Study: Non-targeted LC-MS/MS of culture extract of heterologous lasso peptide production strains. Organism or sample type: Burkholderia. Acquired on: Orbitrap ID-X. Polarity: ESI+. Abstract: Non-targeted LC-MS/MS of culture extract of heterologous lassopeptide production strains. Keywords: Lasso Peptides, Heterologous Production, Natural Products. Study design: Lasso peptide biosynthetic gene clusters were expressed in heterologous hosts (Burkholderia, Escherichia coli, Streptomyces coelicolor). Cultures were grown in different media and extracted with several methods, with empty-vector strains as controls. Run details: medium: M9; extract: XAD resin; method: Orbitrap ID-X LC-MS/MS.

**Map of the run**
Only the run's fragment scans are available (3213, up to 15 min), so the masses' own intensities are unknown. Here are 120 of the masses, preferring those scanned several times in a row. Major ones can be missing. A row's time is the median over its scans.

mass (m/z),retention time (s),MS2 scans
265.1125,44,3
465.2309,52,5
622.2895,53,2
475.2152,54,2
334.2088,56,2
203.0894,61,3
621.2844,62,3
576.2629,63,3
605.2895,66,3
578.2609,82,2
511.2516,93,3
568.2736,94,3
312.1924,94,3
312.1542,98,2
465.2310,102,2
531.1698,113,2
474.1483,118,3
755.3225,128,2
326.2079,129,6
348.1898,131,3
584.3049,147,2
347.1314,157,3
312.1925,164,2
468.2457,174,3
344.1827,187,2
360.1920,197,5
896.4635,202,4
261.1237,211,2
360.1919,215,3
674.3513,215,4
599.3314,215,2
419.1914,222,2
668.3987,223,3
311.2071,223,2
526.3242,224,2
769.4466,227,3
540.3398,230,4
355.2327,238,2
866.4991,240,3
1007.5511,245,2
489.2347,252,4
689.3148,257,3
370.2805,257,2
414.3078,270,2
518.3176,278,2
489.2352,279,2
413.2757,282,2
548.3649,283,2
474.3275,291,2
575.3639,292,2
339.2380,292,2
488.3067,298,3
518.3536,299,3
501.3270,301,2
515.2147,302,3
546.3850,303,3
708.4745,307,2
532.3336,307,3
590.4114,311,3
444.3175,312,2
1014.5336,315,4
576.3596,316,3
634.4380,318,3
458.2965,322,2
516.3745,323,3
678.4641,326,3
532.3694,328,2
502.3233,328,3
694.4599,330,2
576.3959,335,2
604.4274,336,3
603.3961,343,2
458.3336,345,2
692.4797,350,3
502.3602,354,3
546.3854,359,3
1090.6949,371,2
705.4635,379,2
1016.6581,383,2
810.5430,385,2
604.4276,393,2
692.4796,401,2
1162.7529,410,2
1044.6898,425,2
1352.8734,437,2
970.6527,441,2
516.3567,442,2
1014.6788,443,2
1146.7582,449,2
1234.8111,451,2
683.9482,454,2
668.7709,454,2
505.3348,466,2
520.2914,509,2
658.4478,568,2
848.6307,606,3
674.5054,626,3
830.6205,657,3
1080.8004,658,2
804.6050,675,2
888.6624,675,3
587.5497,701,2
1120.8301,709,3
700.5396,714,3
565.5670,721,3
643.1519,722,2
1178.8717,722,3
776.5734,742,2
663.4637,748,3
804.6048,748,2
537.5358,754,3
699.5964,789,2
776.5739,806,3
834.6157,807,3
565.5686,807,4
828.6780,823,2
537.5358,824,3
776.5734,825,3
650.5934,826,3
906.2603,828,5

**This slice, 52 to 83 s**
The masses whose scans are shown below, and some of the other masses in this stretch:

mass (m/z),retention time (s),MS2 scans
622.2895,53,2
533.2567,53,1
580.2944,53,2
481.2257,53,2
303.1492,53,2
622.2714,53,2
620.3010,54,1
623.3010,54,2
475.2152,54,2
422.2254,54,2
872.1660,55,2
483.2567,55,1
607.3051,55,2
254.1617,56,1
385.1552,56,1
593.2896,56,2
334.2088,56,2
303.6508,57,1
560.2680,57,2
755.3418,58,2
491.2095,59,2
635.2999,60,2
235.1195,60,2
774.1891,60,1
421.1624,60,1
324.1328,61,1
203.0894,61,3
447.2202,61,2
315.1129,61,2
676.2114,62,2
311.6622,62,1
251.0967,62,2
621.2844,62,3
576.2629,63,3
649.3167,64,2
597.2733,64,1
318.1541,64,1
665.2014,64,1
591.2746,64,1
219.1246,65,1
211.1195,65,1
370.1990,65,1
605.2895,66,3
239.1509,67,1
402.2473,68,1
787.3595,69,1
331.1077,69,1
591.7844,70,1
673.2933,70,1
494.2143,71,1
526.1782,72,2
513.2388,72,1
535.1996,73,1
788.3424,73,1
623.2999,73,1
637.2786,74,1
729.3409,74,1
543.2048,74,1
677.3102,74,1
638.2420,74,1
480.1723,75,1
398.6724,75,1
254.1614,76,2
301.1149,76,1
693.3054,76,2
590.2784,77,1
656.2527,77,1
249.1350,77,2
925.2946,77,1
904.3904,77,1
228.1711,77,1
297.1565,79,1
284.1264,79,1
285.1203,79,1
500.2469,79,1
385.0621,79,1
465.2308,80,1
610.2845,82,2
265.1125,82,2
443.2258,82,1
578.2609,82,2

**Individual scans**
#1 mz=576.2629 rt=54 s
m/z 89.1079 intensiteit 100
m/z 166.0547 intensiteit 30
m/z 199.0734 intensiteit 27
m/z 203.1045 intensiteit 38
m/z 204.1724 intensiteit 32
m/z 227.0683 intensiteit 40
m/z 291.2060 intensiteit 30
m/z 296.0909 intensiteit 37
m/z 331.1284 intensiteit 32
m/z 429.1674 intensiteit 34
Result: Likely formula C22H37N7O11 ([M+H]+, ion C22H38N7O11+). This scan alone may not settle the call. Estimated probability 0.76.
Peak formulas, by exact mass:
  296.0909 C17H14NO4+
  291.2060 C17H27N2O2+
  227.0683 C10H7N6O+
  203.1045 C9H11N6+
  199.0734 C9H7N6+
  89.1079 C4H13N2+

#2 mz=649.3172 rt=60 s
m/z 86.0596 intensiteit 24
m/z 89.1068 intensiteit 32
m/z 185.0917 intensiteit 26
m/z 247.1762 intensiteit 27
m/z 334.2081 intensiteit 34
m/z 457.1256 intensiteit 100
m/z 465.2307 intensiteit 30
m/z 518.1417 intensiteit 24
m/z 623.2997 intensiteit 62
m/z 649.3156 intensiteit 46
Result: Low-mass fragments fit 89.1068 C4H13N2+, 86.0596 C4H8NO+. No confident formula. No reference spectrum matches.

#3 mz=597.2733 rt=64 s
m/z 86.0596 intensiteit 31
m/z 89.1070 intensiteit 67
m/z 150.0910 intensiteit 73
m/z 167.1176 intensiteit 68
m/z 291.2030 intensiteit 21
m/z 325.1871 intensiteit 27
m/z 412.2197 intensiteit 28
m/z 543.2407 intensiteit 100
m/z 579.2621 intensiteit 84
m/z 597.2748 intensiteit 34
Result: Neutral losses: H2O to 579.2621, 3 H2O to 543.2407. Low-mass fragments fit 167.1176 C9H15N2O+, 150.0910 C9H12NO+, 89.1070 C4H13N2+, 86.0596 C4H8NO+. Ranked ion formulas (unconfirmed): C22H41N6O13+, score 0.15. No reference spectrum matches.

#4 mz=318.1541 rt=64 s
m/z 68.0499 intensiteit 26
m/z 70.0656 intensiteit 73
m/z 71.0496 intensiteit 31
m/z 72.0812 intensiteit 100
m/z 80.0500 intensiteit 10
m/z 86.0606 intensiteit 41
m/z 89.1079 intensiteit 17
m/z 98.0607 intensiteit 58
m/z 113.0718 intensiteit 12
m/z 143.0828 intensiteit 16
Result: Low-mass fragments fit 80.0500 C5H6N+, 72.0812 C4H10N+, 71.0496 C4H7O+, 70.0656 C4H8N+, 68.0499 C4H6N+. Commonly read as 70.0656 (proline immonium), though other structures fit. No confident formula. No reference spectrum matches.

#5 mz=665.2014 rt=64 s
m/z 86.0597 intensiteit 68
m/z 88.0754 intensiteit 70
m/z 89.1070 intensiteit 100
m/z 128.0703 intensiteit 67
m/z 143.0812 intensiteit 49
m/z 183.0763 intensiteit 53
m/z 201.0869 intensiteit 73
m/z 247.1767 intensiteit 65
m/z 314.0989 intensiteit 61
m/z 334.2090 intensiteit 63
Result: Low-mass fragments fit 143.0812 C6H11N2O2+, 128.0703 C6H10NO2+, 89.1070 C4H13N2+, 88.0754 C4H10NO+, 86.0597 C4H8NO+. No confident formula. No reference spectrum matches.

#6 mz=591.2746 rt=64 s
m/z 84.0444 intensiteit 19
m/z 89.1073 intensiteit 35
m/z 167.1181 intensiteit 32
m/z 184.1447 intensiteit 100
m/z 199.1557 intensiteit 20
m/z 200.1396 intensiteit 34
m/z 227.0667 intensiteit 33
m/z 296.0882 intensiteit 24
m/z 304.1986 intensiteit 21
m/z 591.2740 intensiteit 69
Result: Low-mass fragments fit 167.1181 C9H15N2O+, 89.1073 C4H13N2+, 84.0444 C4H6NO+. Commonly read as 84.0444 (glutamate or glutamine fragment), though other structures fit. No confident formula. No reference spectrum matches.

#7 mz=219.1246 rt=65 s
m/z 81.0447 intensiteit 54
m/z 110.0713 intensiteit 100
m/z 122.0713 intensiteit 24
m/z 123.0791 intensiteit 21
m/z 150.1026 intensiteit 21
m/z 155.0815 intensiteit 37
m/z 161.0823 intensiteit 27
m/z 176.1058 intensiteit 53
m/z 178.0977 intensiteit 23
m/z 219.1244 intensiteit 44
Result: Tentative composition C11H15N4O+. Estimated probability 0.75.
Peak formulas, by exact mass:
  219.1244 precursor
  178.0977 C9H12N3O+
  176.1058 C9H12N4+•
  161.0823 C8H9N4+
  150.1026 C8H12N3+
  123.0791 C6H9N3+•
  122.0713 C6H8N3+
  110.0713 C5H8N3+
  81.0447 C4H5N2+

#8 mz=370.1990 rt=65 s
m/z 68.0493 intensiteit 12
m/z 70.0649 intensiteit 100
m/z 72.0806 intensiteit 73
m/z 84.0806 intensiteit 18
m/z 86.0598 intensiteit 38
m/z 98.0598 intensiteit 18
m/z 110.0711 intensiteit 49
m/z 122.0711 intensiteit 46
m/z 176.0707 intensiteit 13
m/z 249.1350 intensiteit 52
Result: Low-mass fragments fit 122.0711 C6H8N3+, 110.0711 C5H8N3+, 98.0598 C5H8NO+, 86.0598 C4H8NO+, 84.0806 C5H10N+, 72.0806 C4H10N+, 70.0649 C4H8N+, 68.0493 C4H6N+. Commonly read as 110.0711 (histidine immonium), 84.0806 (lysine or pipecolate immonium), 70.0649 (proline immonium), though other structures fit. Ranked ion formulas (unconfirmed): C18H24N7O2+, score 0.16. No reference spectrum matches.

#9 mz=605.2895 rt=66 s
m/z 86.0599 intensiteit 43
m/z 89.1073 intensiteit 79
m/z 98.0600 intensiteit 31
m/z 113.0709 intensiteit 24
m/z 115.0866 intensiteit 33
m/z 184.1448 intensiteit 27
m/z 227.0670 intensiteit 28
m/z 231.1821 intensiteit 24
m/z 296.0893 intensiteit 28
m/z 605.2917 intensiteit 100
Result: Likely formula C23H40N8O11 ([M+H]+, ion C23H41N8O11+). This scan alone may not settle the call. Estimated probability 0.74.
Peak formulas, by exact mass:
  605.2917 precursor
  296.0893 C13H10N7O2+
  231.1821 C10H23N4O2+
  184.1448 C9H18N3O+
  115.0866 C5H11N2O+
  113.0709 C5H9N2O+
  98.0600 C5H8NO+
  89.1073 C4H13N2+
  86.0599 C4H8NO+

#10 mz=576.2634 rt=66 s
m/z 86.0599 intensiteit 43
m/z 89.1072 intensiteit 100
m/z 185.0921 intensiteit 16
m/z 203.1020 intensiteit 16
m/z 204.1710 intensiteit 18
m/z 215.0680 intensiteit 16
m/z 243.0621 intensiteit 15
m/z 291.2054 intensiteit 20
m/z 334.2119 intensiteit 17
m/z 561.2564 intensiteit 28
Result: Tentative composition C22H38N7O11+. Estimated probability 0.64.
Peak formulas, by exact mass:
  334.2119 C18H28N3O3+
  291.2054 C15H25N5O+•
  215.0680 C9H7N6O+
  204.1710 C9H22N3O2+
  203.1020 C8H15N2O4+
  185.0921 C8H13N2O3+
  89.1072 C4H13N2+
  86.0599 C4H8NO+
Chance of each structure for C22H37N7O11 [M+H]+:
  Foroxymithine, CC(=O)NC(CCCN(O)C=O)C(=O)NC(CO)C(=O)N(O)CCCC1N=C(O)C(CCCN(O)C=O)N=C1O 38%
  other 62%

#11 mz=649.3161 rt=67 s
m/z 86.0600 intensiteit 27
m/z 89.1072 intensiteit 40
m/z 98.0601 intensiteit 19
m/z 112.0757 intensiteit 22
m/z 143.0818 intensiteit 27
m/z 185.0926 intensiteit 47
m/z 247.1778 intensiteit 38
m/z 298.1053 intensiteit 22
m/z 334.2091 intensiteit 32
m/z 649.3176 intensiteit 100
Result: Low-mass fragments fit 143.0818 C6H11N2O2+, 112.0757 C6H10NO+, 98.0601 C5H8NO+, 89.1072 C4H13N2+, 86.0600 C4H8NO+. No confident formula. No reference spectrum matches.

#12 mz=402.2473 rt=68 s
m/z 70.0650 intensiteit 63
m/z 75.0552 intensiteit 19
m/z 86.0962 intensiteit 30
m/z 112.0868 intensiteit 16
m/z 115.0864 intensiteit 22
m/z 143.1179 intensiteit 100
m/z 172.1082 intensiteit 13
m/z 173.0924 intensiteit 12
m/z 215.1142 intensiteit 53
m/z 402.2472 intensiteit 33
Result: Likely formula C16H31N7O5 ([M+H]+, ion C16H32N7O5+). Estimated probability 0.90.
Peak formulas, by exact mass:
  402.2472 precursor
  215.1142 C8H15N4O3+
  173.0924 C7H13N2O3+
  172.1082 C7H14N3O2+
  143.1179 C7H15N2O+
  115.0864 C5H11N2O+
  112.0868 C5H10N3+
  86.0962 C5H12N+
  75.0552 C2H7N2O+
  70.0650 C4H8N+

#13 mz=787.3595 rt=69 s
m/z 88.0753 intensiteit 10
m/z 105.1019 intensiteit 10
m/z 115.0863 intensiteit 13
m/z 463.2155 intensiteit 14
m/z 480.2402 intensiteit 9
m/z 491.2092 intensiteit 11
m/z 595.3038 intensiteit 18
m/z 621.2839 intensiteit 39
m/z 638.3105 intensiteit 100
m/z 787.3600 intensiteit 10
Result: Low-mass fragments fit 115.0863 C5H11N2O+, 105.1019 C4H13N2O+, 88.0753 C4H10NO+. No confident formula. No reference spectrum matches.

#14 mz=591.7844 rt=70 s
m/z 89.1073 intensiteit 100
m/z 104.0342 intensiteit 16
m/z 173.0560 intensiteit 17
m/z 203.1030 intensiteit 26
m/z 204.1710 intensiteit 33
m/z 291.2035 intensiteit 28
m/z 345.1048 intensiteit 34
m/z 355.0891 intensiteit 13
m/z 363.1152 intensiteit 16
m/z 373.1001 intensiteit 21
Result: Low-mass fragments fit 173.0560 C6H9N2O4+, 104.0342 C3H6NO3+, 89.1073 C4H13N2+. No confident formula. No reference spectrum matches.

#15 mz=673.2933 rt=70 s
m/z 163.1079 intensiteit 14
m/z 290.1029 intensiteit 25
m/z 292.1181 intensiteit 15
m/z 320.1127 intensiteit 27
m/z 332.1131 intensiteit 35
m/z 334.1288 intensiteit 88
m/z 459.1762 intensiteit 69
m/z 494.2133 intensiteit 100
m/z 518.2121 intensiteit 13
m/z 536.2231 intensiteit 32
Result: Low-mass fragments fit 163.1079 C6H15N2O3+. No confident formula. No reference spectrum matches.

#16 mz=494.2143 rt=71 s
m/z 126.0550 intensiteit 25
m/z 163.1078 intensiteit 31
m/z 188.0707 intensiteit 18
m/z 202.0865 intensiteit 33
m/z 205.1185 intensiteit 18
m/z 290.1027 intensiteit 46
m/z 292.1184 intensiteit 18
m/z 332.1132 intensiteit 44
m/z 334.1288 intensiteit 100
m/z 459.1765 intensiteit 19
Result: Neutral losses: H2O + NH3 to 459.1765. Low-mass fragments fit 163.1078 C6H15N2O3+, 126.0550 C6H8NO2+. Ranked ion formulas (unconfirmed): C23H32N3O9+, score 0.45. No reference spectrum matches.

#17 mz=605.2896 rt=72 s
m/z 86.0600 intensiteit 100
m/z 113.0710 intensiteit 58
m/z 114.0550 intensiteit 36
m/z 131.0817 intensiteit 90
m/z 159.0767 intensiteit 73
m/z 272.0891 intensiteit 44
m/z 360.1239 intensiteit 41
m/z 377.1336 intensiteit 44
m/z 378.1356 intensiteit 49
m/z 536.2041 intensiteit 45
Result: Likely formula C23H40N8O11 ([M+H]+, ion C23H41N8O11+). Estimated probability 0.84.
Peak formulas, by exact mass:
  378.1356 C11H20N7O8+
  272.0891 C11H10N7O2+
  159.0767 C6H11N2O3+
  131.0817 C5H11N2O2+
  114.0550 C5H8NO2+
  113.0710 C5H9N2O+
  86.0600 C4H8NO+

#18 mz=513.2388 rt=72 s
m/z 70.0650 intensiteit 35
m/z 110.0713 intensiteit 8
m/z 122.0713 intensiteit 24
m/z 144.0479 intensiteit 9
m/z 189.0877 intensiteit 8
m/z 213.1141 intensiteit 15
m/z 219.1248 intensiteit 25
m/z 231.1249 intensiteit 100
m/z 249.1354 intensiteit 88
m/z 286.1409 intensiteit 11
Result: Tentative composition C23H37N4O7S+. The call may need more than this one scan. Estimated probability 0.70.
Peak formulas, by exact mass:
  286.1409 C14H22O6+•
  249.1354 C12H17N4O2+
  231.1249 C12H15N4O+
  219.1248 C11H15N4O+
  213.1141 C12H13N4+
  189.0877 C7H13N2O4+
  144.0479 C6H10NOS+
  122.0713 C6H8N3+
  110.0713 C5H8N3+
  70.0650 C4H8N+

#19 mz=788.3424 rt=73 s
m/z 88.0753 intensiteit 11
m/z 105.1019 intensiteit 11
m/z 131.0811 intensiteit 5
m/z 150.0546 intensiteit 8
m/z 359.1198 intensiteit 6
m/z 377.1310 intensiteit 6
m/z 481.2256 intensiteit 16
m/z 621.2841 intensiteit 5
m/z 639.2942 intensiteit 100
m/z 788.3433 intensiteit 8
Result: Low-mass fragments fit 150.0546 C8H8NO2+, 131.0811 C5H11N2O2+, 105.1019 C4H13N2O+, 88.0753 C4H10NO+. No confident formula. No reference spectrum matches.

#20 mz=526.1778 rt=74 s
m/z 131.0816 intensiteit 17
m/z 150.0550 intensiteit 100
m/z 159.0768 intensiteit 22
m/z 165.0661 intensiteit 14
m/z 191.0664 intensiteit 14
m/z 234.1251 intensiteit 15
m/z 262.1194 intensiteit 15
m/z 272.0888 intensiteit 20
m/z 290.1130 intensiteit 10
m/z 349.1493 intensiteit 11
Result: Low-mass fragments fit 159.0768 C6H11N2O3+, 131.0816 C5H11N2O2+. Ranked ion formulas (unconfirmed): C28H29N3NaO4S+, score 0.10. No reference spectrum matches.

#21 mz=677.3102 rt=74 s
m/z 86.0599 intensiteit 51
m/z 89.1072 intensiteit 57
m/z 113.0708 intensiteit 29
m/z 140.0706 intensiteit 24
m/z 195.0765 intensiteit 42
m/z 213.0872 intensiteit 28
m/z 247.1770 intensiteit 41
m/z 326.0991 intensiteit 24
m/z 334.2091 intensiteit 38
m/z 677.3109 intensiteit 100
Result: Low-mass fragments fit 140.0706 C7H10NO2+, 113.0708 C5H9N2O+, 89.1072 C4H13N2+, 86.0599 C4H8NO+. No confident formula. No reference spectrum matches.

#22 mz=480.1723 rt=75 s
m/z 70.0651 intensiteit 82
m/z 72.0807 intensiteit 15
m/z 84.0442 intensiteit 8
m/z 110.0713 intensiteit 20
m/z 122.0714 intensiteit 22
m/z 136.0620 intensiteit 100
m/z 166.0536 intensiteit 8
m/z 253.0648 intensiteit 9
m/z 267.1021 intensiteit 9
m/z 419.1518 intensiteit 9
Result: Tentative composition C19H30NO13+. Another ion of the same compound would help confirm this.

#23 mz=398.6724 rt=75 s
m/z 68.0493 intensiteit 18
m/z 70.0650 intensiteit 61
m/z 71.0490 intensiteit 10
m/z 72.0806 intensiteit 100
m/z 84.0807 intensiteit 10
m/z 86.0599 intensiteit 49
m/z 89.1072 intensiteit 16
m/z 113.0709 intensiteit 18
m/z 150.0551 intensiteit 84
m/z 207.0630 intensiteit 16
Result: Low-mass fragments fit 113.0709 C5H9N2O+, 89.1072 C4H13N2+, 86.0599 C4H8NO+, 84.0807 C5H10N+, 72.0806 C4H10N+, 71.0490 C4H7O+, 70.0650 C4H8N+, 68.0493 C4H6N+. Commonly read as 70.0650 (proline immonium), though other structures fit. No confident formula. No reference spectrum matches.

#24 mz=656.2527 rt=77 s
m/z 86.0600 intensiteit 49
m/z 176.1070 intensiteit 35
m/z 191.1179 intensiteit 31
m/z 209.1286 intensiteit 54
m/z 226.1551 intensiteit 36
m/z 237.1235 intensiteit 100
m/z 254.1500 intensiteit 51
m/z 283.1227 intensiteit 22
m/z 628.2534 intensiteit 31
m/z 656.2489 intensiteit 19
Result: Tentative composition C24H39N7NaO13+. Another ion of the same compound would help confirm this. Estimated probability 0.61.
Peak formulas, by exact mass:
  656.2489 precursor
  628.2534 C23H39N7NaO12+
  283.1227 C20H15N2+
  254.1500 C12H20N3O3+
  237.1235 C12H17N2O3+
  226.1551 C11H20N3O2+
  209.1286 C11H17N2O2+
  191.1179 C11H15N2O+
  176.1070 C11H14NO+
  86.0600 C4H8NO+

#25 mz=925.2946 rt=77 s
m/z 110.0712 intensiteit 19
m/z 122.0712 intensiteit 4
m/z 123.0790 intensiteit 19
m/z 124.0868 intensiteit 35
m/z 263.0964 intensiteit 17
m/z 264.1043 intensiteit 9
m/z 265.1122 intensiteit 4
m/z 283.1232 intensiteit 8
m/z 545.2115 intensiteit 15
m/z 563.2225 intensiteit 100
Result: Low-mass fragments fit 124.0868 C6H10N3+, 110.0712 C5H8N3+. Commonly read as 110.0712 (histidine immonium), though other structures fit. No confident formula. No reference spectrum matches.

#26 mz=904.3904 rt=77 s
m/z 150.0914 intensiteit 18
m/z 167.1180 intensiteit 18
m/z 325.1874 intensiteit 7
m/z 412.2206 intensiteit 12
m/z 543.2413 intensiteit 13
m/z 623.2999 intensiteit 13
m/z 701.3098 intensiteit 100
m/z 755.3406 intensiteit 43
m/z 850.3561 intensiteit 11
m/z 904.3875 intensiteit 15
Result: Neutral losses: 3 H2O to 850.3561, C8H13NO5 to 701.3098. Low-mass fragments fit 167.1180 C9H15N2O+, 150.0914 C9H12NO+. No confident formula. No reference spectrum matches.

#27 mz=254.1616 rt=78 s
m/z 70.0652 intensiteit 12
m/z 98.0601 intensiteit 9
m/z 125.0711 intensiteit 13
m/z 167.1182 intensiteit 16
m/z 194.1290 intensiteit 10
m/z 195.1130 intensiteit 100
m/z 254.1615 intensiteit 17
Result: Ion formula C11H20N5O2+; adduct and structure open. Estimated probability 1.00.
Peak formulas, by exact mass:
  254.1615 precursor
  195.1130 C10H15N2O2+
  194.1290 C10H16N3O+
  167.1182 C9H15N2O+
  125.0711 C6H9N2O+
  98.0601 C5H8NO+
  70.0652 C4H8N+

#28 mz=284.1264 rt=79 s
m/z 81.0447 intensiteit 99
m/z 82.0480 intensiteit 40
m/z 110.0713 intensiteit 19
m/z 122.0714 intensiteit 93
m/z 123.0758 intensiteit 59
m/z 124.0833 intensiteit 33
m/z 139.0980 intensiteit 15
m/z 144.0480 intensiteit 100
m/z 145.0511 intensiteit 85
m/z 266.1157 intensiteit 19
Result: Neutral losses: H2O to 266.1157. Low-mass fragments fit 145.0511 C7H5N4+, 139.0980 C6H11N4+, 122.0714 C6H8N3+, 110.0713 C5H8N3+, 81.0447 C4H5N2+. Commonly read as 110.0713 (histidine immonium), though other structures fit. No confident formula. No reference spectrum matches.

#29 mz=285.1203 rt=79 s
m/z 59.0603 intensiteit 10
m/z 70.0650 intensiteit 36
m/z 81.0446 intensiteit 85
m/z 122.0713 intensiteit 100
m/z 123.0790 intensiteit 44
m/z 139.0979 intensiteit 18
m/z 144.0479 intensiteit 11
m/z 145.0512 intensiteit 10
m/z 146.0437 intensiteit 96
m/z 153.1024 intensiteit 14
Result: Tentative composition C11H17N4O5+. The call may need more than this one scan. Estimated probability 0.67.
Peak formulas, by exact mass:
  153.1024 C8H13N2O+
  145.0512 C7H5N4+
  139.0979 C6H11N4+
  123.0790 C6H9N3+•
  122.0713 C6H8N3+
  81.0446 C4H5N2+
  70.0650 C4H8N+
  59.0603 C2H7N2+

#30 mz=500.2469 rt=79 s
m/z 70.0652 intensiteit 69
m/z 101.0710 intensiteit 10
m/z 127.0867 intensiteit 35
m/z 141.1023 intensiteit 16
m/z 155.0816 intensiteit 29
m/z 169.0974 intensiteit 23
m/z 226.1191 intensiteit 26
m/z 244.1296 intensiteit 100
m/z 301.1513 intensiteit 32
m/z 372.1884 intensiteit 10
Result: Tentative composition C20H34N7O8+. Estimated probability 0.56.
Peak formulas, by exact mass:
  372.1884 C15H26N5O6+
  301.1513 C12H21N4O5+
  226.1191 C10H16N3O3+
  169.0974 C8H13N2O2+
  155.0816 C7H11N2O2+
  141.1023 C7H13N2O+
  127.0867 C6H11N2O+
  101.0710 C4H9N2O+
  70.0652 C4H8N+

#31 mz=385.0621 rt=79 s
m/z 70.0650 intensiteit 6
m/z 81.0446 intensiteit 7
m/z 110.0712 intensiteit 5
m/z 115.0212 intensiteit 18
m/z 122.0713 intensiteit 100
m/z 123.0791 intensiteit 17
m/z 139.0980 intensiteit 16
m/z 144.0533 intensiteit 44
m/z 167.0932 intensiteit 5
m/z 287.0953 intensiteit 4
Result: Low-mass fragments fit 167.0932 C7H11N4O+, 139.0980 C6H11N4+, 122.0713 C6H8N3+, 81.0446 C4H5N2+, 70.0650 C4H8N+. No confident formula. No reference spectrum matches.

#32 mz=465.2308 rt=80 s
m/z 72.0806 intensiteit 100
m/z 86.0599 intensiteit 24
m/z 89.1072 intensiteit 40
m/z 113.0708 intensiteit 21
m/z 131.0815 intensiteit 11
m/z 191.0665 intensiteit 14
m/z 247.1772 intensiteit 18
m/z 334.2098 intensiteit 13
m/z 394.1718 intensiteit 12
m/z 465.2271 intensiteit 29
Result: Likely formula C17H32N6O9 ([M+H]+, ion C17H33N6O9+). Estimated probability 0.96. Class: Carboxylic acids and derivatives.
Peak formulas, by exact mass:
  465.2271 precursor
  394.1718 C17H24N5O6+
  247.1772 C10H23N4O3+
  191.0665 C6H11N2O5+
  131.0815 C5H11N2O2+
  113.0708 C5H9N2O+
  89.1072 C4H13N2+
  86.0599 C4H8NO+
  72.0806 C4H10N+
Chance of each structure for C17H32N6O9 [M+H]+:
  NCCCCNC(=O)C(CCCN(O)C=O)NC(=O)C(CO)NC(=O)C(N)C(O)C(=O)O (in silico) 17%
  other 83%

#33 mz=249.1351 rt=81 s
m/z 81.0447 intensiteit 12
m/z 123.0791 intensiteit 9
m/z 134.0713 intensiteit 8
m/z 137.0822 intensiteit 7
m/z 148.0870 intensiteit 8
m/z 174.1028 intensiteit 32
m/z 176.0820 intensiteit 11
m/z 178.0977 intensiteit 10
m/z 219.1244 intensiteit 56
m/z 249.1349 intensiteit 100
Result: Tentative composition C12H17N4O2+. Estimated probability 0.79.
Peak formulas, by exact mass:
  249.1349 precursor
  219.1244 C11H15N4O+
  178.0977 C9H12N3O+
  176.0820 C9H10N3O+
  174.1028 C10H12N3+
  148.0870 C8H10N3+
  137.0822 C6H9N4+
  134.0713 C7H8N3+
  123.0791 C6H9N3+•
  81.0447 C4H5N2+

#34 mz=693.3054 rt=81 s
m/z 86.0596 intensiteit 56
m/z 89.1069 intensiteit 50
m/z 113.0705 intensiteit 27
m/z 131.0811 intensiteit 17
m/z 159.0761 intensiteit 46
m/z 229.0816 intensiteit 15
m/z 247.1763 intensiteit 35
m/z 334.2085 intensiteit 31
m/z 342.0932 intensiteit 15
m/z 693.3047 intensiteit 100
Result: Low-mass fragments fit 159.0761 C6H11N2O3+, 131.0811 C5H11N2O2+, 113.0705 C5H9N2O+, 89.1069 C4H13N2+, 86.0596 C4H8NO+. No confident formula. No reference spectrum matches.

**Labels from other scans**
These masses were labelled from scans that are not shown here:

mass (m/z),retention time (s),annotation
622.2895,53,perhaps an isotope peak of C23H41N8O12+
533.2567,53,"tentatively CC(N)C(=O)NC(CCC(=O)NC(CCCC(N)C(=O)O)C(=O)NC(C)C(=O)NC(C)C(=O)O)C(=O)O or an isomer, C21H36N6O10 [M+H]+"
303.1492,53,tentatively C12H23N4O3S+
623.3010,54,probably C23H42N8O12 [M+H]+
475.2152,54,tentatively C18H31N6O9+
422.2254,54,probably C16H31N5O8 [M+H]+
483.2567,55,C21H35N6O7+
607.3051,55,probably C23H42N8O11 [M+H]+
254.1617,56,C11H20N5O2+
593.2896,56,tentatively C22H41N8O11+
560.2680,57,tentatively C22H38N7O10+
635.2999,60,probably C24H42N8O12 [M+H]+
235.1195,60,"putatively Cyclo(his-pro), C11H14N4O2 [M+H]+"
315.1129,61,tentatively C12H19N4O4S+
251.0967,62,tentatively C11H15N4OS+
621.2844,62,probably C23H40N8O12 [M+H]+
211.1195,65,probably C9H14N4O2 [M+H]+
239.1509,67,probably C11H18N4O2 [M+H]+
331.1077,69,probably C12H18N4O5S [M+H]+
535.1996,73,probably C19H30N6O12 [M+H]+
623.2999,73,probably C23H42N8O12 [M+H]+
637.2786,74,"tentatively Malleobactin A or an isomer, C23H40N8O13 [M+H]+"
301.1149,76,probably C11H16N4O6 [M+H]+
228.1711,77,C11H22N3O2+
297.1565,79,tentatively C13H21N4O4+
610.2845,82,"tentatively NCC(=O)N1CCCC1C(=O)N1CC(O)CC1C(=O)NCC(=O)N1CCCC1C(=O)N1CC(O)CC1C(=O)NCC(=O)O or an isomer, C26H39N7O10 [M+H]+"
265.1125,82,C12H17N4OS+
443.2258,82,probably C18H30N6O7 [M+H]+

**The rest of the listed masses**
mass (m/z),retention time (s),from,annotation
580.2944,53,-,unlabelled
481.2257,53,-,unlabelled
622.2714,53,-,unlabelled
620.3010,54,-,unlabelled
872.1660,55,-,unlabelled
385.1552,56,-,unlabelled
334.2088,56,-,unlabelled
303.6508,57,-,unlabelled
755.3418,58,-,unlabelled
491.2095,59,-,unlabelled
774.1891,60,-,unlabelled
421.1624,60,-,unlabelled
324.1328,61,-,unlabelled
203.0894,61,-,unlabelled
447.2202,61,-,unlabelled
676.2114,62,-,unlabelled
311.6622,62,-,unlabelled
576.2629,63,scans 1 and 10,probably C22H37N7O11 [M+H]+
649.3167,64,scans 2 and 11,unlabelled
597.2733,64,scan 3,unlabelled
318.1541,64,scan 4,unlabelled
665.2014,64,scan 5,unlabelled
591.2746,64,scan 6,unlabelled
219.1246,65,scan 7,tentatively C11H15N4O+
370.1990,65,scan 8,unlabelled
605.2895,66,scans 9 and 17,probably C23H40N8O11 [M+H]+
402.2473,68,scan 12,probably C16H31N7O5 [M+H]+
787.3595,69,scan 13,unlabelled
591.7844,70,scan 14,unlabelled
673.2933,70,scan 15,unlabelled
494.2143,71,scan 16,unlabelled
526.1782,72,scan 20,unlabelled
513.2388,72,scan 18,tentatively C23H37N4O7S+
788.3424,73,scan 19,unlabelled
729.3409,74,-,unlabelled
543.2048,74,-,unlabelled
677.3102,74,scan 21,unlabelled
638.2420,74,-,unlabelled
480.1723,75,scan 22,tentatively C19H30NO13+
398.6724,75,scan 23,unlabelled
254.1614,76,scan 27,C11H20N5O2+
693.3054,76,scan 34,unlabelled
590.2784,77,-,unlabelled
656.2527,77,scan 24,tentatively C24H39N7NaO13+
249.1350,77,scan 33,tentatively C12H17N4O2+
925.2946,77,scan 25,unlabelled
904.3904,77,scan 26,unlabelled
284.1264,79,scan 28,unlabelled
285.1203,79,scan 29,tentatively C11H17N4O5+
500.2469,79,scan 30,tentatively C20H34N7O8+
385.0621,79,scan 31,unlabelled
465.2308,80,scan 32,probably C17H32N6O9 [M+H]+
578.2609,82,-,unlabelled